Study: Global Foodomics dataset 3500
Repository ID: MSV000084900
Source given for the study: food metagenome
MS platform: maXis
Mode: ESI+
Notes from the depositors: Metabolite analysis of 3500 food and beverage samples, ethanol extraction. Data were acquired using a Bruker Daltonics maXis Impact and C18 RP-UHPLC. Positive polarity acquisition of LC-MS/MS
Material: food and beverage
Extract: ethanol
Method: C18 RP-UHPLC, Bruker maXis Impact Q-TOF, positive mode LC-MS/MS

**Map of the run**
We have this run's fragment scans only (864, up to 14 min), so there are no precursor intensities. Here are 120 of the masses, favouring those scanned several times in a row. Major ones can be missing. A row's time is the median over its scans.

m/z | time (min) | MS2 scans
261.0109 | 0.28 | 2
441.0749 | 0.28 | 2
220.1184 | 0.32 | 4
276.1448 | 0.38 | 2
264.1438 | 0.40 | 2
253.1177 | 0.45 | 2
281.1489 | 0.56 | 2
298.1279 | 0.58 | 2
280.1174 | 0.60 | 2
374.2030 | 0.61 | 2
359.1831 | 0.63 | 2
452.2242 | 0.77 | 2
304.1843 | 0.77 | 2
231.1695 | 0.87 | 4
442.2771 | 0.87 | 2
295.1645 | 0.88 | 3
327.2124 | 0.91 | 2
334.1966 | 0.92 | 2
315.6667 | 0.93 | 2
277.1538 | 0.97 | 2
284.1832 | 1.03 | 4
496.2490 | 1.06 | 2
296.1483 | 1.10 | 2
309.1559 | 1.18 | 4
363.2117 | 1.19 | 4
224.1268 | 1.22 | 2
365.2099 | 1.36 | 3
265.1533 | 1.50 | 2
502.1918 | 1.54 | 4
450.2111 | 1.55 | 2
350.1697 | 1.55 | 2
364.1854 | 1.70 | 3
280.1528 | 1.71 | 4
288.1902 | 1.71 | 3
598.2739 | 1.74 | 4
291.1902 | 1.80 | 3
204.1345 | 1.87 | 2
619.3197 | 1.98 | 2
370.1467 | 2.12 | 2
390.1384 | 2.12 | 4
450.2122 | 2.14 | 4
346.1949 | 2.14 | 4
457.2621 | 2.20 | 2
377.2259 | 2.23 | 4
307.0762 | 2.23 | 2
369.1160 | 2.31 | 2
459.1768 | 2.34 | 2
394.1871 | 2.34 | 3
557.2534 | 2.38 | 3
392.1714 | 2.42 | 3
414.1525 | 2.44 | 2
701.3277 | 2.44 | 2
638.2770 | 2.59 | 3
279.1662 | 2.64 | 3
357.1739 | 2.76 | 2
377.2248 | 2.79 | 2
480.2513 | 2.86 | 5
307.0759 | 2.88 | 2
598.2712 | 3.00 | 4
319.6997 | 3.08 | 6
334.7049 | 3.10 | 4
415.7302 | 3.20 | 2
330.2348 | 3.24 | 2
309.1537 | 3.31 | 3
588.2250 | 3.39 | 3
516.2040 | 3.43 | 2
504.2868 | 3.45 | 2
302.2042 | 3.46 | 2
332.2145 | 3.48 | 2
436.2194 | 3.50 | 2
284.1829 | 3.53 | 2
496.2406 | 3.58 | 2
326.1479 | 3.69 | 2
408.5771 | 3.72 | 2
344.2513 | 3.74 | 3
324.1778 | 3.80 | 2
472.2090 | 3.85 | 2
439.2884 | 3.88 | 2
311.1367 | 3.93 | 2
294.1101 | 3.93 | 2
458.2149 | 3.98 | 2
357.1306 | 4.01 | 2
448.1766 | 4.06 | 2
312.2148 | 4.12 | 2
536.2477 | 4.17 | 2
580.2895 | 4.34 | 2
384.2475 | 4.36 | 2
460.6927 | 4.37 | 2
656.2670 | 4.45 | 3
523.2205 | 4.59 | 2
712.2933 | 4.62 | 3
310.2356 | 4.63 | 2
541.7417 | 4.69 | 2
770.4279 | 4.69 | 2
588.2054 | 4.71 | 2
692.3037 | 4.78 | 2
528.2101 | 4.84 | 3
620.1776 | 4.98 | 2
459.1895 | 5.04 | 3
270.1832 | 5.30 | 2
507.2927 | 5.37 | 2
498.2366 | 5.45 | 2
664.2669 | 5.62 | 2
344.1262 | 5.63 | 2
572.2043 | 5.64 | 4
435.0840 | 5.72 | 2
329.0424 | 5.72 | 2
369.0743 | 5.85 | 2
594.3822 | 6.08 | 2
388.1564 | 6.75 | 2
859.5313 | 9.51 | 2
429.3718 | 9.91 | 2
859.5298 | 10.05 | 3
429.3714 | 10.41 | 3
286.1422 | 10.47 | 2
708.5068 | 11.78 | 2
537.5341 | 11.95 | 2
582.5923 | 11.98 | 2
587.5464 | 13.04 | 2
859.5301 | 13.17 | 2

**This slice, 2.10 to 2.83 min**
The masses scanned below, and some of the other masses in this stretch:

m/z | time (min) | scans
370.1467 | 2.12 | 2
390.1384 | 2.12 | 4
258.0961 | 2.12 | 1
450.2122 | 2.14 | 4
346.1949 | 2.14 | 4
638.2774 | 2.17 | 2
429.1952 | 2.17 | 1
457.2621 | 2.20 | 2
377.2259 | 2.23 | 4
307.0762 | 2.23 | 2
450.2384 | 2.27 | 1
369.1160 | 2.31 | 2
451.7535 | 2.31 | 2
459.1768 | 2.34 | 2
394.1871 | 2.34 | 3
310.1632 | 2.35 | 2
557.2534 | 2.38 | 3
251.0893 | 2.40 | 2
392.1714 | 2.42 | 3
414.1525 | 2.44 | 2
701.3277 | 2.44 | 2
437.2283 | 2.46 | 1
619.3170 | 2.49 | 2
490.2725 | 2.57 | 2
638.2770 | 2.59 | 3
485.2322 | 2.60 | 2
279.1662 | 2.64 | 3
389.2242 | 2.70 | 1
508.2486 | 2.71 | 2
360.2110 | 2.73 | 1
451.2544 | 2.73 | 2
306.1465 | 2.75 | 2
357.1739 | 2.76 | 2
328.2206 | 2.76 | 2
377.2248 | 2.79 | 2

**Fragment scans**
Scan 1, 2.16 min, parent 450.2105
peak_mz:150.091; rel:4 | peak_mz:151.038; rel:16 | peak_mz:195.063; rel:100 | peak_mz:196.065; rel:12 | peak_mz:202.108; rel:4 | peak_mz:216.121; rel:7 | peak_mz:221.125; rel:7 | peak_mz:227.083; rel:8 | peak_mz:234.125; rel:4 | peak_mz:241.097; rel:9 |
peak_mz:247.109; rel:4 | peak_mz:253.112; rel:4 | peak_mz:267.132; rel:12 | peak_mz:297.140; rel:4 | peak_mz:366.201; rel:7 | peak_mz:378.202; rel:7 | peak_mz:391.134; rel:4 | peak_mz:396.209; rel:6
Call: Ion formula probably C23H32NO8+.
Fragment ions: 150.091 C9H12NO+; 151.038 C8H7O3+; 195.063 C10H11O4+; 202.108 C9H16NO4+; 216.121 C10H18NO4+; 227.083 C18H11+; 234.125 C17H16N+; 247.109 C18H15O+; 391.134 C20H23O8+ loss of C3H9N

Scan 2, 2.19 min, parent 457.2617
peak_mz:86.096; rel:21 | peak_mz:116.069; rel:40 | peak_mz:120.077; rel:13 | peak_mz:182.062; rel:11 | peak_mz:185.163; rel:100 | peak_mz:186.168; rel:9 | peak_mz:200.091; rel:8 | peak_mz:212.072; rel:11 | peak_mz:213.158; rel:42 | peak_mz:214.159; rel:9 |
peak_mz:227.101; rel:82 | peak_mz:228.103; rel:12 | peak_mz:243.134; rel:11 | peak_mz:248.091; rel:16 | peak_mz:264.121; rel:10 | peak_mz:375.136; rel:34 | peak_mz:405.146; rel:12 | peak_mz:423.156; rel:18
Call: Likely formula C21H36N4O7 ([M+H]+, ion C21H37N4O7+).
Possible structures for C21H36N4O7 [M+H]+ (probability): CC(C)CC(NC(=O)C(N)C(C)C)C(=O)NC(CCC(=O)O)C(=O)N1CCCC1C(=O)O (in silico) 8%; CCC(C)C(NC(=O)C(N)C(C)C)C(=O)NC(CCC(=O)O)C(=O)N1CCCC1C(=O)O (in silico) 5%; something else 87%
Fragment ions: 86.096 C5H12N+; 116.069 C5H10NO2+; 185.163 C10H21N2O+; 200.091 C9H14NO4+; 213.158 C11H21N2O2+; 214.159 C15H20N+; 227.101 C10H15N2O4+; 248.091 C13H14NO4+; 264.121 C14H18NO4+

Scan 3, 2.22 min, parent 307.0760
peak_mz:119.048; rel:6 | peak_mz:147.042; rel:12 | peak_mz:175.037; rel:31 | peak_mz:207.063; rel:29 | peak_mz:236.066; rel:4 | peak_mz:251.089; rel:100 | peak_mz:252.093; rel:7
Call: Candidate ion formulas, none certain: C13H16NaO7+, score 0.10.

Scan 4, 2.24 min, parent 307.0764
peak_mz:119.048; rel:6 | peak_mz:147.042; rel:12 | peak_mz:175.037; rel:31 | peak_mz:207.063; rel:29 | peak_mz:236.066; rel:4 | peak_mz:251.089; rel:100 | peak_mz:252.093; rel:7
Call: Ion formula probably C13H16NaO7+. Another ion of the same compound would help confirm this.
Fragment ions: 119.048 C8H7O+; 147.042 C9H7O2+; 175.037 C10H7O3+; 207.063 C11H11O4+

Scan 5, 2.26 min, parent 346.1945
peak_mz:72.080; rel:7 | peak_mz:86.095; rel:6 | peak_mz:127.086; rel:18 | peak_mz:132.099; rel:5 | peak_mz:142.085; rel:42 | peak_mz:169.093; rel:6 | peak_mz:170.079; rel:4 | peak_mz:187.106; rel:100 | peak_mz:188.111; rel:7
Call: Tentatively Asp-Val-Leu, CC(C)CC(NC(=O)C(NC(=O)C(N)CC(=O)O)C(C)C)C(=O)O or a related isomer (C15H27N3O6, [M+H]+). Class: Polypeptides.
Possible structures for C15H27N3O6 [M+H]+ (probability): Asp-Val-Leu, CC(C)CC(NC(=O)C(NC(=O)C(N)CC(=O)O)C(C)C)C(=O)O 18%; Asp-Val-Ile, CCC(C)C(NC(=O)C(NC(=O)C(N)CC(=O)O)C(C)C)C(=O)O 8%; something else 74%
Fragment ions: 72.080 C4H10N+; 86.095 C5H12N+; 127.086 C6H11N2O+; 142.085 C7H12NO2+; 170.079 C8H12NO3+; 187.106 C8H15N2O3+

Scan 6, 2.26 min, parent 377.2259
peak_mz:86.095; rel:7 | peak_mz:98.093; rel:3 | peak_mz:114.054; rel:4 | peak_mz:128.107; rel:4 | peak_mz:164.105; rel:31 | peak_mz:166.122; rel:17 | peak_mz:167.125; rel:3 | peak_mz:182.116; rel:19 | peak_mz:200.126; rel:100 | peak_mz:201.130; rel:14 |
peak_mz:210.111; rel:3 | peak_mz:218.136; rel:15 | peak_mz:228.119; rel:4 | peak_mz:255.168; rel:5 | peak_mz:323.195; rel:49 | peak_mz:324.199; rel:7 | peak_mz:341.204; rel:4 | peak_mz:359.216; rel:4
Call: Likely formula C17H32N2O7 ([M+H]+, ion C17H33N2O7+).
Fragment ions: 86.095 C5H12N+; 128.107 C7H14NO+; 164.105 C10H14NO+; 166.122 C10H16NO+; 182.116 C10H16NO2+; 200.126 C10H18NO3+; 218.136 C10H20NO4+; 255.168 C13H23N2O3+; 323.195 C17H27N2O4+ loss of 3 H2O; 341.204 C17H29N2O5+ loss of 2 H2O

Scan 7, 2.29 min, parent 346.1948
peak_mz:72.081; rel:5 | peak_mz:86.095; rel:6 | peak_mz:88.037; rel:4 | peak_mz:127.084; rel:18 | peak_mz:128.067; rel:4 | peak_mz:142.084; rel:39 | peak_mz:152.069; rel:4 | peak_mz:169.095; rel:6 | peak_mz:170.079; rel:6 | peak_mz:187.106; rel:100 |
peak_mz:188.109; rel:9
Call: Tentatively Asp-Val-Leu, CC(C)CC(NC(=O)C(NC(=O)C(N)CC(=O)O)C(C)C)C(=O)O or a related isomer (C15H27N3O6, [M+H]+). Class: Polypeptides.
Possible structures for C15H27N3O6 [M+H]+ (probability): Asp-Val-Leu, CC(C)CC(NC(=O)C(NC(=O)C(N)CC(=O)O)C(C)C)C(=O)O 18%; Asp-Val-Ile, CCC(C)C(NC(=O)C(NC(=O)C(N)CC(=O)O)C(C)C)C(=O)O 8%; something else 74%
Fragment ions: 72.081 C4H10N+; 86.095 C5H12N+; 142.084 C7H12NO2+; 152.069 C8H10NO2+; 169.095 C8H13N2O2+; 170.079 C8H12NO3+; 187.106 C8H15N2O3+

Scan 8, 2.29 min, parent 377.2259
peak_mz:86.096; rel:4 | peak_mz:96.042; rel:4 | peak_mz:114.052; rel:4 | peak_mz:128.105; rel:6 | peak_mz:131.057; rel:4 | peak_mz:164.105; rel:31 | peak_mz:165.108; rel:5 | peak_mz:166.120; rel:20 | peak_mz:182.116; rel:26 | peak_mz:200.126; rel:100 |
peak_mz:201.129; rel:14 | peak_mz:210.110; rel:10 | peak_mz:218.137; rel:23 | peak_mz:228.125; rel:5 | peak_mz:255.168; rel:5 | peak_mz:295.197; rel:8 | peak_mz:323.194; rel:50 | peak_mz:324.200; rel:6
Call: Likely formula C17H32N2O7 ([M+H]+, ion C17H33N2O7+).
Fragment ions: 86.096 C5H12N+; 128.105 C7H14NO+; 164.105 C10H14NO+; 182.116 C10H16NO2+; 200.126 C10H18NO3+; 218.137 C10H20NO4+; 255.168 C13H23N2O3+; 323.194 C17H27N2O4+ loss of 3 H2O

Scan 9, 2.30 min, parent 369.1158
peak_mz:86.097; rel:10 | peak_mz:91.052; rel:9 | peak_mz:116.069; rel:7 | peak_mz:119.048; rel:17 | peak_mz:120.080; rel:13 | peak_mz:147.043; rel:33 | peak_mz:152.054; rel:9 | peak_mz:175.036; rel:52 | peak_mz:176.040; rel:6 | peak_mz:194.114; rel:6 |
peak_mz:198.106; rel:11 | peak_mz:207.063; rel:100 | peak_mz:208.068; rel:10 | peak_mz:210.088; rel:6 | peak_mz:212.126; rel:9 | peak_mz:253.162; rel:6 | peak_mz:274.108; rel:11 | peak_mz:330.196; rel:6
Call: Mass differences fit C6H10O5 to 207.063. Fragments with one fitting formula: 120.080 C8H10N+, 116.069 C5H10NO2+.

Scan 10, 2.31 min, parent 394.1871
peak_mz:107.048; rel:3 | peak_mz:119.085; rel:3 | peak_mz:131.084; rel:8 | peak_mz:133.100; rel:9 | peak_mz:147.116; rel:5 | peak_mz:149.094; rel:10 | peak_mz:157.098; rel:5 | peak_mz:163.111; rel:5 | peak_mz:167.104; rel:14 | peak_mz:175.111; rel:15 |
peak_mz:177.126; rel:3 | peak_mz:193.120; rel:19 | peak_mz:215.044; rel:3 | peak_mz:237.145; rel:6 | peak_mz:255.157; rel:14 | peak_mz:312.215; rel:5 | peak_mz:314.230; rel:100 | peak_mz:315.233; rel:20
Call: Mass differences fit SO3 to 314.230. Fragments with one fitting formula: 133.100 C10H13+. Candidate ion formulas, none certain: C17H32NO7S+, score 0.28.

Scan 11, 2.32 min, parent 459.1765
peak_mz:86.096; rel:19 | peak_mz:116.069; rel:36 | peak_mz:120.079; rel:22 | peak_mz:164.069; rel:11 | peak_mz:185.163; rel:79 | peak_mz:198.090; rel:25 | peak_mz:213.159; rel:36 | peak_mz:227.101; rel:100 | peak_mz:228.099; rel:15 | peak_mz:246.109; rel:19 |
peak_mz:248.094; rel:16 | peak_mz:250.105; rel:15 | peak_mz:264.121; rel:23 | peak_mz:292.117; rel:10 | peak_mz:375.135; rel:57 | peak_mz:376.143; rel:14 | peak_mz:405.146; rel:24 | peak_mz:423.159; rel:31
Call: Mass differences fit 3 H2O to 405.146. Fragments with one fitting formula: 116.069 C5H10NO2+, 86.096 C5H12N+.

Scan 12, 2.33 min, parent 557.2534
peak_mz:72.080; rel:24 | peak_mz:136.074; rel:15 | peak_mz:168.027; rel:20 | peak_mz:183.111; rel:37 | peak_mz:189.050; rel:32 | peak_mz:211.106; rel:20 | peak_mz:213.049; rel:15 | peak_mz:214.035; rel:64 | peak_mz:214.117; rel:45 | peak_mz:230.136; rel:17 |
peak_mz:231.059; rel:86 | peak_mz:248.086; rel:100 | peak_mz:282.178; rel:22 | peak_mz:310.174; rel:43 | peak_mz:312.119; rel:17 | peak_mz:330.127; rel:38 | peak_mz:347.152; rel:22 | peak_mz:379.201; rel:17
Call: Likely formula C23H36N6O10 ([M+H]+, ion C23H37N6O10+).
Fragment ions: 72.080 C4H10N+; 168.027 C7H6NO4+; 183.111 C9H15N2O2+; 211.106 C10H15N2O3+; 214.117 C9H16N3O3+; 230.136 C11H20NO4+; 248.086 C8H14N3O6+; 310.174 C15H24N3O4+; 330.127 C13H20N3O7+

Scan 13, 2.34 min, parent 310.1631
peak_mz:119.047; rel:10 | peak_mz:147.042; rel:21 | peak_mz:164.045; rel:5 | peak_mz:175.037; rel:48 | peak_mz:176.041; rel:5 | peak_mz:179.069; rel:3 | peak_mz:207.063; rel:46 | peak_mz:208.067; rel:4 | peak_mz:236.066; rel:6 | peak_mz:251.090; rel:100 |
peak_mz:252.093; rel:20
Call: C16H24NO5, seen as [M]+. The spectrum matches Sinapine, COc1cc(C=CC(=O)OCC[N+](C)(C)C)cc(OC)c1O (MSI level 2). Class: Cinnamic acids and derivatives.
Fragment ions: 119.047 C8H7O+; 147.042 C9H7O2+ coumaroyl acylium; 179.069 C10H11O3+ from *C=Cc1cc(OC)c(O)c(OC)c1; 207.063 C11H11O4+ from *C(=O)C=Cc1cc(OC)c(O)c(OC)c1; 251.090 C13H15O5+ from *CCOC(=O)C=Cc1cc(OC)c(O)c(OC)c1

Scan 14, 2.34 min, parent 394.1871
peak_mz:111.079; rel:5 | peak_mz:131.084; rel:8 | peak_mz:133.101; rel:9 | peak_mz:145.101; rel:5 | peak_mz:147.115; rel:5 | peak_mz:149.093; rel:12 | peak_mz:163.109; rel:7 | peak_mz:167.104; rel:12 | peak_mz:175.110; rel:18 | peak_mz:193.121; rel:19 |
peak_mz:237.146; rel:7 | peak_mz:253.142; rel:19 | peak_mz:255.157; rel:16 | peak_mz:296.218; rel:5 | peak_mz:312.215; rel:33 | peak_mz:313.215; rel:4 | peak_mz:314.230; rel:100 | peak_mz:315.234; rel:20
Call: Mass differences fit SO3 to 314.230. Fragments with one fitting formula: 147.115 C11H15+, 145.101 C11H13+, 133.101 C10H13+, 131.084 C10H11+.

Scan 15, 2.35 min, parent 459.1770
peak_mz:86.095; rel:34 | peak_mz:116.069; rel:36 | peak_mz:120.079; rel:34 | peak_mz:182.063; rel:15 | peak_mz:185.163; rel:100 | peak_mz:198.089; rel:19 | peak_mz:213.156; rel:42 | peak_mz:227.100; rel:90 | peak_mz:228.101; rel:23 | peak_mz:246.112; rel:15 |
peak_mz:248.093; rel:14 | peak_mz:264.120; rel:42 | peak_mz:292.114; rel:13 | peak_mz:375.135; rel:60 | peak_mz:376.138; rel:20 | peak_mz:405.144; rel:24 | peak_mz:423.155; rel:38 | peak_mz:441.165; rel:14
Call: Mass differences fit H2O to 441.165, 2 H2O to 423.155, 3 H2O to 405.144. Fragments with one fitting formula: 116.069 C5H10NO2+, 86.095 C5H12N+. Candidate ion formulas, none certain: C20H31N2O8S+, score 0.13.

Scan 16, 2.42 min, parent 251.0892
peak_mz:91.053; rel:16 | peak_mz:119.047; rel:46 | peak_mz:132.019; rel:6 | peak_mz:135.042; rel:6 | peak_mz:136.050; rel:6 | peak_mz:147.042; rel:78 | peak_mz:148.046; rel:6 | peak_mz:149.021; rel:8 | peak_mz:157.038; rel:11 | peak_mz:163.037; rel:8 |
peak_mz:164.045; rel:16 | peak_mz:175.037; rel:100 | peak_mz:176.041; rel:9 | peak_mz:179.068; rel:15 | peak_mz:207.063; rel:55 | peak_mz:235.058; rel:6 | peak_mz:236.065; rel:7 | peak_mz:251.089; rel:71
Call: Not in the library, but it fragments like Sinapic acid (COc1cc(C=CC(=O)O)cc(OC)c1O) offset by +26.0157 = +C2H2. Formula C13H14O5, [M+H]+. Reads as C2H2 more (two carbons and a double bond). Treat the relationship as a lead only.
Fragment ions: 119.047 C8H7O+; 135.042 C8H7O2+; 147.042 C9H7O2+; 149.021 C8H5O3+; 175.037 C10H7O3+ loss of C3H8O2; 179.068 C10H11O3+ loss of C3H4O2; 207.063 C11H11O4+ loss of C2H4O; 251.089 C13H15O5+ precursor

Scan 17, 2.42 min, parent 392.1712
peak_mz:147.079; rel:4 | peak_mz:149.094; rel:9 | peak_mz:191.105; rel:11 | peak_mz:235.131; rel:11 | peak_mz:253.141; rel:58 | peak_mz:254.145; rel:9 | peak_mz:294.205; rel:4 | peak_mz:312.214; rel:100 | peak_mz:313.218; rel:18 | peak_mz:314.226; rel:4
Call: Mass differences fit SO3 to 312.214. Candidate ion formulas, none certain: C17H30NO7S+, score 0.17.

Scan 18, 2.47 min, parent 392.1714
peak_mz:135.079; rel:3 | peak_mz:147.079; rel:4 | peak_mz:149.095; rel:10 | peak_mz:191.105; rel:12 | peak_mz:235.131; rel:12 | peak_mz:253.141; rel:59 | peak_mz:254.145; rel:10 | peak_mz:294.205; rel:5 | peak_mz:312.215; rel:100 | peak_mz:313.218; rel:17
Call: Mass differences fit SO3 to 312.215. Candidate ion formulas, none certain: C17H30NO7S+, score 0.21.

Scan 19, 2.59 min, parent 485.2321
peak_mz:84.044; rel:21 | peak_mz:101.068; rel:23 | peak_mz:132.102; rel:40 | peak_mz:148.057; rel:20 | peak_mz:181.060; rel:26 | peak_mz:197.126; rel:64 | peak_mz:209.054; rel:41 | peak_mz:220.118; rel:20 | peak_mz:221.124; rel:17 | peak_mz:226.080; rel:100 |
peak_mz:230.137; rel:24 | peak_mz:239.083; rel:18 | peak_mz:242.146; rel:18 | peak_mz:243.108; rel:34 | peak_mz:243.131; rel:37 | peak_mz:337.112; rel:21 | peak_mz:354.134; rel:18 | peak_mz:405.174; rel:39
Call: Ion formula probably C20H33N6O8+. This spectrum alone may not be enough to confirm it.
Fragment ions: 84.044 C4H6NO+; 132.102 C6H14NO2+; 181.060 C8H9N2O3+; 197.126 C10H17N2O2+; 220.118 C10H14N5O+; 221.124 C7H17N4O4+; 226.080 C9H12N3O4+; 243.108 C9H15N4O4+; 337.112 C14H17N4O6+; 405.174 C19H25N4O6+

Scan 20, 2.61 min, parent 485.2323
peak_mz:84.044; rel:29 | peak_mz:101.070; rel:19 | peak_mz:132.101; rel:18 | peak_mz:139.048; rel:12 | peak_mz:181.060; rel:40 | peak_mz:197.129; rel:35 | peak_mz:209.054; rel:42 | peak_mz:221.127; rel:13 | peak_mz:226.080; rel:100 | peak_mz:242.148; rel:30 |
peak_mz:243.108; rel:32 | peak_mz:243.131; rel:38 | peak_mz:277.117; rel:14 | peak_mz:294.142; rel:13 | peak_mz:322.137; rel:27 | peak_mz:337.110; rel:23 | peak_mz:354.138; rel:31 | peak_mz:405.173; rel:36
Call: Ion formula probably C20H33N6O8+. This spectrum alone may not be enough to confirm it.
Fragment ions: 84.044 C4H6NO+; 101.070 C4H9N2O+; 132.101 C6H14NO2+; 181.060 C8H9N2O3+; 221.127 C12H17N2O2+; 226.080 C9H12N3O4+; 242.148 C11H20N3O3+; 243.131 C11H19N2O4+; 277.117 C14H17N2O4+; 294.142 C14H20N3O4+; 322.137 C15H20N3O5+; 354.138 C14H20N5O6+

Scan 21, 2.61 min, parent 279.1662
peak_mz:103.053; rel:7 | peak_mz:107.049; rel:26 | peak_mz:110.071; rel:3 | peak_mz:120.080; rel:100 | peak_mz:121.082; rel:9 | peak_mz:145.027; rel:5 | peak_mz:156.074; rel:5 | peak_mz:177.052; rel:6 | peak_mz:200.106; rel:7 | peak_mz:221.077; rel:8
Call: Not annotated.

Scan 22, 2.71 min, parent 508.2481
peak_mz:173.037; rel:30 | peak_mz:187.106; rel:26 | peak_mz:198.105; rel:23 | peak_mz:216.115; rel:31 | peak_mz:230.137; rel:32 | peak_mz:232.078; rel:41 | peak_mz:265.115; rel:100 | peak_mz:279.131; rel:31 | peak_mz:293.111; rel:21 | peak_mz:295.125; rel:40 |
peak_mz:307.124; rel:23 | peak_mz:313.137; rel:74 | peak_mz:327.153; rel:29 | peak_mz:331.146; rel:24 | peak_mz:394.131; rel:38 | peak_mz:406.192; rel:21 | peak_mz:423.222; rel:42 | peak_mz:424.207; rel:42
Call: No annotation.

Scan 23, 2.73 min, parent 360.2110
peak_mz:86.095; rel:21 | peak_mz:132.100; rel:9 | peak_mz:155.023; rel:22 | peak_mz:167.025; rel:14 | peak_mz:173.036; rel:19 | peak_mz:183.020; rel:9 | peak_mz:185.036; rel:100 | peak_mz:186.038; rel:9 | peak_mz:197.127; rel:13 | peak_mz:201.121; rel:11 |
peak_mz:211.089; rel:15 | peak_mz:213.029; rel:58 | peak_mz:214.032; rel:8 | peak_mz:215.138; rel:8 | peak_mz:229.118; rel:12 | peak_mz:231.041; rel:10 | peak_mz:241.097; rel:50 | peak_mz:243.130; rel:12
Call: Composition C16H30N3O6+; not identified further. This scan alone may not settle the call.

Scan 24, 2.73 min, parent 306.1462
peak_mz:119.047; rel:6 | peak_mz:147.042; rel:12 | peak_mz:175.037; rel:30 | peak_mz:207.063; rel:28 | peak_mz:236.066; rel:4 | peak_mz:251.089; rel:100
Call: Candidate ion formulas, none certain: C13H25NO5P+, score 0.18.

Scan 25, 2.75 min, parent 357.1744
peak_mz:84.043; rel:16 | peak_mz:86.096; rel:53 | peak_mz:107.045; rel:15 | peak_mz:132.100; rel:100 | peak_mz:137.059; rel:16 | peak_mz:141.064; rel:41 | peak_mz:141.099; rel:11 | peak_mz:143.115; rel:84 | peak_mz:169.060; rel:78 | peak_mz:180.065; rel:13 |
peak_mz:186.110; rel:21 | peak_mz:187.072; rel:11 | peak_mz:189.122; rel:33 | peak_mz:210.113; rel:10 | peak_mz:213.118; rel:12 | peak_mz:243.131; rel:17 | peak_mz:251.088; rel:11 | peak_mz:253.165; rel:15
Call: Likely formula C15H24N4O6 ([M+H]+, ion C15H25N4O6+).
Fragment ions: 84.043 C4H6NO+; 86.096 C5H12N+; 107.045 C2H7N2O3+; 132.100 C6H14NO2+; 137.059 C8H9O2+; 141.064 C6H9N2O2+; 169.060 C7H9N2O3+; 180.065 C9H10NO3+; 186.110 C9H16NO3+; 189.122 C8H17N2O3+; 213.118 C5H17N4O5+; 243.131 C11H19N2O4+; 253.165 C12H21N4O2+

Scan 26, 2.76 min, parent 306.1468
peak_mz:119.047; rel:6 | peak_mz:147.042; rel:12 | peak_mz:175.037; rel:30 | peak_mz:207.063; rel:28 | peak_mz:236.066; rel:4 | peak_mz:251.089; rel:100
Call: Candidate ion formulas, none certain: C13H25NO5P+, score 0.12.

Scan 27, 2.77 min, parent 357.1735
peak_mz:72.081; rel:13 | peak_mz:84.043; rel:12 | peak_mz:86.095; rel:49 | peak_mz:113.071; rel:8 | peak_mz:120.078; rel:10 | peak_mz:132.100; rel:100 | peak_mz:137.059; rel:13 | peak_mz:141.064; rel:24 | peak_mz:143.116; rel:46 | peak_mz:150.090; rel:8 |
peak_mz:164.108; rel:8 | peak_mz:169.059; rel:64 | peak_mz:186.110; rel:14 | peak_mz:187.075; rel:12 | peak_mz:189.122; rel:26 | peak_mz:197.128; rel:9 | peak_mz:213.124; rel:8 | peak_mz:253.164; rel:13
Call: Likely formula C15H24N4O6 ([M+H]+, ion C15H25N4O6+).
Fragment ions: 72.081 C4H10N+; 86.095 C5H12N+; 113.071 C5H9N2O+; 137.059 C8H9O2+; 141.064 C6H9N2O2+; 143.116 C7H15N2O+; 150.090 C9H12NO+; 169.059 C7H9N2O3+; 186.110 C9H16NO3+; 187.075 C12H11O2+; 189.122 C8H17N2O3+; 197.128 C10H17N2O2+

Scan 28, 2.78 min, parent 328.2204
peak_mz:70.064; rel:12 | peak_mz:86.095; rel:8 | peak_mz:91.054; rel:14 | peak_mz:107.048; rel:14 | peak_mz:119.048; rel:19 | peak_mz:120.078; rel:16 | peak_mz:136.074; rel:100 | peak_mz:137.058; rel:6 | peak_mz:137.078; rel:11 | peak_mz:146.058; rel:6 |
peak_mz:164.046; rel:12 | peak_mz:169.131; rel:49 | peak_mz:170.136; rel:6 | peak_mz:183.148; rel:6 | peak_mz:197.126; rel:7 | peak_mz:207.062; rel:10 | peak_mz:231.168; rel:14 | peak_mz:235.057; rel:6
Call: Likely formula C16H29N3O4 ([M+H]+, ion C16H30N3O4+).
Fragment ions: 70.064 C4H8N+; 86.095 C5H12N+; 91.054 C7H7+; 107.048 C7H7O+; 119.048 C8H7O+; 136.074 C8H10NO+; 137.058 C8H9O2+; 146.058 C9H8NO+; 169.131 C9H17N2O+; 183.148 C10H19N2O+; 197.126 C10H17N2O2+; 231.168 C11H23N2O3+ loss of C5H7NO

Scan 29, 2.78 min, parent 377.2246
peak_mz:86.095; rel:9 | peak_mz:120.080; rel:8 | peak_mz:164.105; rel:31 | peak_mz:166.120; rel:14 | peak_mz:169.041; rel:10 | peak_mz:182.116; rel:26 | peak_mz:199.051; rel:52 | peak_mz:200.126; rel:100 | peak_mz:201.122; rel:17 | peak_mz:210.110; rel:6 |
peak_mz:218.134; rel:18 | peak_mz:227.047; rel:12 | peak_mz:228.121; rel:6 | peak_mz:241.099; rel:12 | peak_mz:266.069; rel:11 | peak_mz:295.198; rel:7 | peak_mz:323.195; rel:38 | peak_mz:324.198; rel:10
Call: Likely formula C17H32N2O7 ([M+H]+, ion C17H33N2O7+).
Fragment ions: 86.095 C5H12N+; 120.080 C8H10N+; 164.105 C10H14NO+; 182.116 C10H16NO2+; 200.126 C10H18NO3+; 201.122 C9H17N2O3+; 228.121 C11H18NO4+; 241.099 C7H17N2O7+; 295.198 C16H27N2O3+; 323.195 C17H27N2O4+ loss of 3 H2O

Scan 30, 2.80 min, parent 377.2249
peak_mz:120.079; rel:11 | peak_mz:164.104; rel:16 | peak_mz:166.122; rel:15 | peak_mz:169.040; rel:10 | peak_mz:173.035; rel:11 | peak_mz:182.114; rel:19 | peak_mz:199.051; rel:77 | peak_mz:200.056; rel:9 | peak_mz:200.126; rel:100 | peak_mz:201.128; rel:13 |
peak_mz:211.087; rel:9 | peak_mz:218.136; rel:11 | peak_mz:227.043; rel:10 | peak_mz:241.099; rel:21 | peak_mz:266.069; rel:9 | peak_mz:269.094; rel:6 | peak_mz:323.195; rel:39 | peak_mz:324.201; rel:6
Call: Likely formula C17H32N2O7 ([M+H]+, ion C17H33N2O7+).
Fragment ions: 120.079 C8H10N+; 166.122 C10H16NO+; 200.126 C10H18NO3+; 218.136 C10H20NO4+; 323.195 C17H27N2O4+ loss of 3 H2O

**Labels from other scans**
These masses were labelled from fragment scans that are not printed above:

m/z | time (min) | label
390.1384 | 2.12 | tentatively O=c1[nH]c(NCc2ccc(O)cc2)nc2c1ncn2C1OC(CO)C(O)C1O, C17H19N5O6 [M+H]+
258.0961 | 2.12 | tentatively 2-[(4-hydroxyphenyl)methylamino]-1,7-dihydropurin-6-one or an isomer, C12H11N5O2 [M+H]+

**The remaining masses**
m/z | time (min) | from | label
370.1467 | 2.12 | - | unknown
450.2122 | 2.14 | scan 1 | tentatively C23H32NO8+
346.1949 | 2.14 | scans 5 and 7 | tentatively Asp-Val-Leu or an isomer, C15H27N3O6 [M+H]+
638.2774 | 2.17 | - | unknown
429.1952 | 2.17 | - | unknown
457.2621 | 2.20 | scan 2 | probably C21H36N4O7 [M+H]+
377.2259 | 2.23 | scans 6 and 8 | probably C17H32N2O7 [M+H]+
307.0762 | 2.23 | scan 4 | tentatively C13H16NaO7+
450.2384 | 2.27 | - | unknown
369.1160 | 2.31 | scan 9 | unknown
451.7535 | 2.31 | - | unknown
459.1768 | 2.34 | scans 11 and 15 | unknown
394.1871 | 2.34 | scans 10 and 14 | unknown
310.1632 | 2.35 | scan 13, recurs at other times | putatively Sinapine, C16H24NO5 [M]+ (perhaps background, or a peak's tail)
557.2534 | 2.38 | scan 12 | probably C23H36N6O10 [M+H]+
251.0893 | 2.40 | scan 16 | probably C13H14O5 [M+H]+
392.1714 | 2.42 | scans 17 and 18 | unknown
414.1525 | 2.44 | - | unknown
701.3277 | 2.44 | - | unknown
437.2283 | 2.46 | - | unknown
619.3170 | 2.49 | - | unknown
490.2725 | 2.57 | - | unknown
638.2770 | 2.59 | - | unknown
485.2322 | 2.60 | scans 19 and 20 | tentatively C20H33N6O8+
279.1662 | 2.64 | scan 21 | unknown
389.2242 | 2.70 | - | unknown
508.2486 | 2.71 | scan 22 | unknown
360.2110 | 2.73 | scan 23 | probably C16H30N3O6+
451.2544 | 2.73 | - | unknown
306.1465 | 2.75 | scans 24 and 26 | unknown
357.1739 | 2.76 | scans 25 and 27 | probably C15H24N4O6 [M+H]+
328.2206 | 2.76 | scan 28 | probably C16H29N3O4 [M+H]+
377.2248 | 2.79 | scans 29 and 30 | probably C17H32N2O7 [M+H]+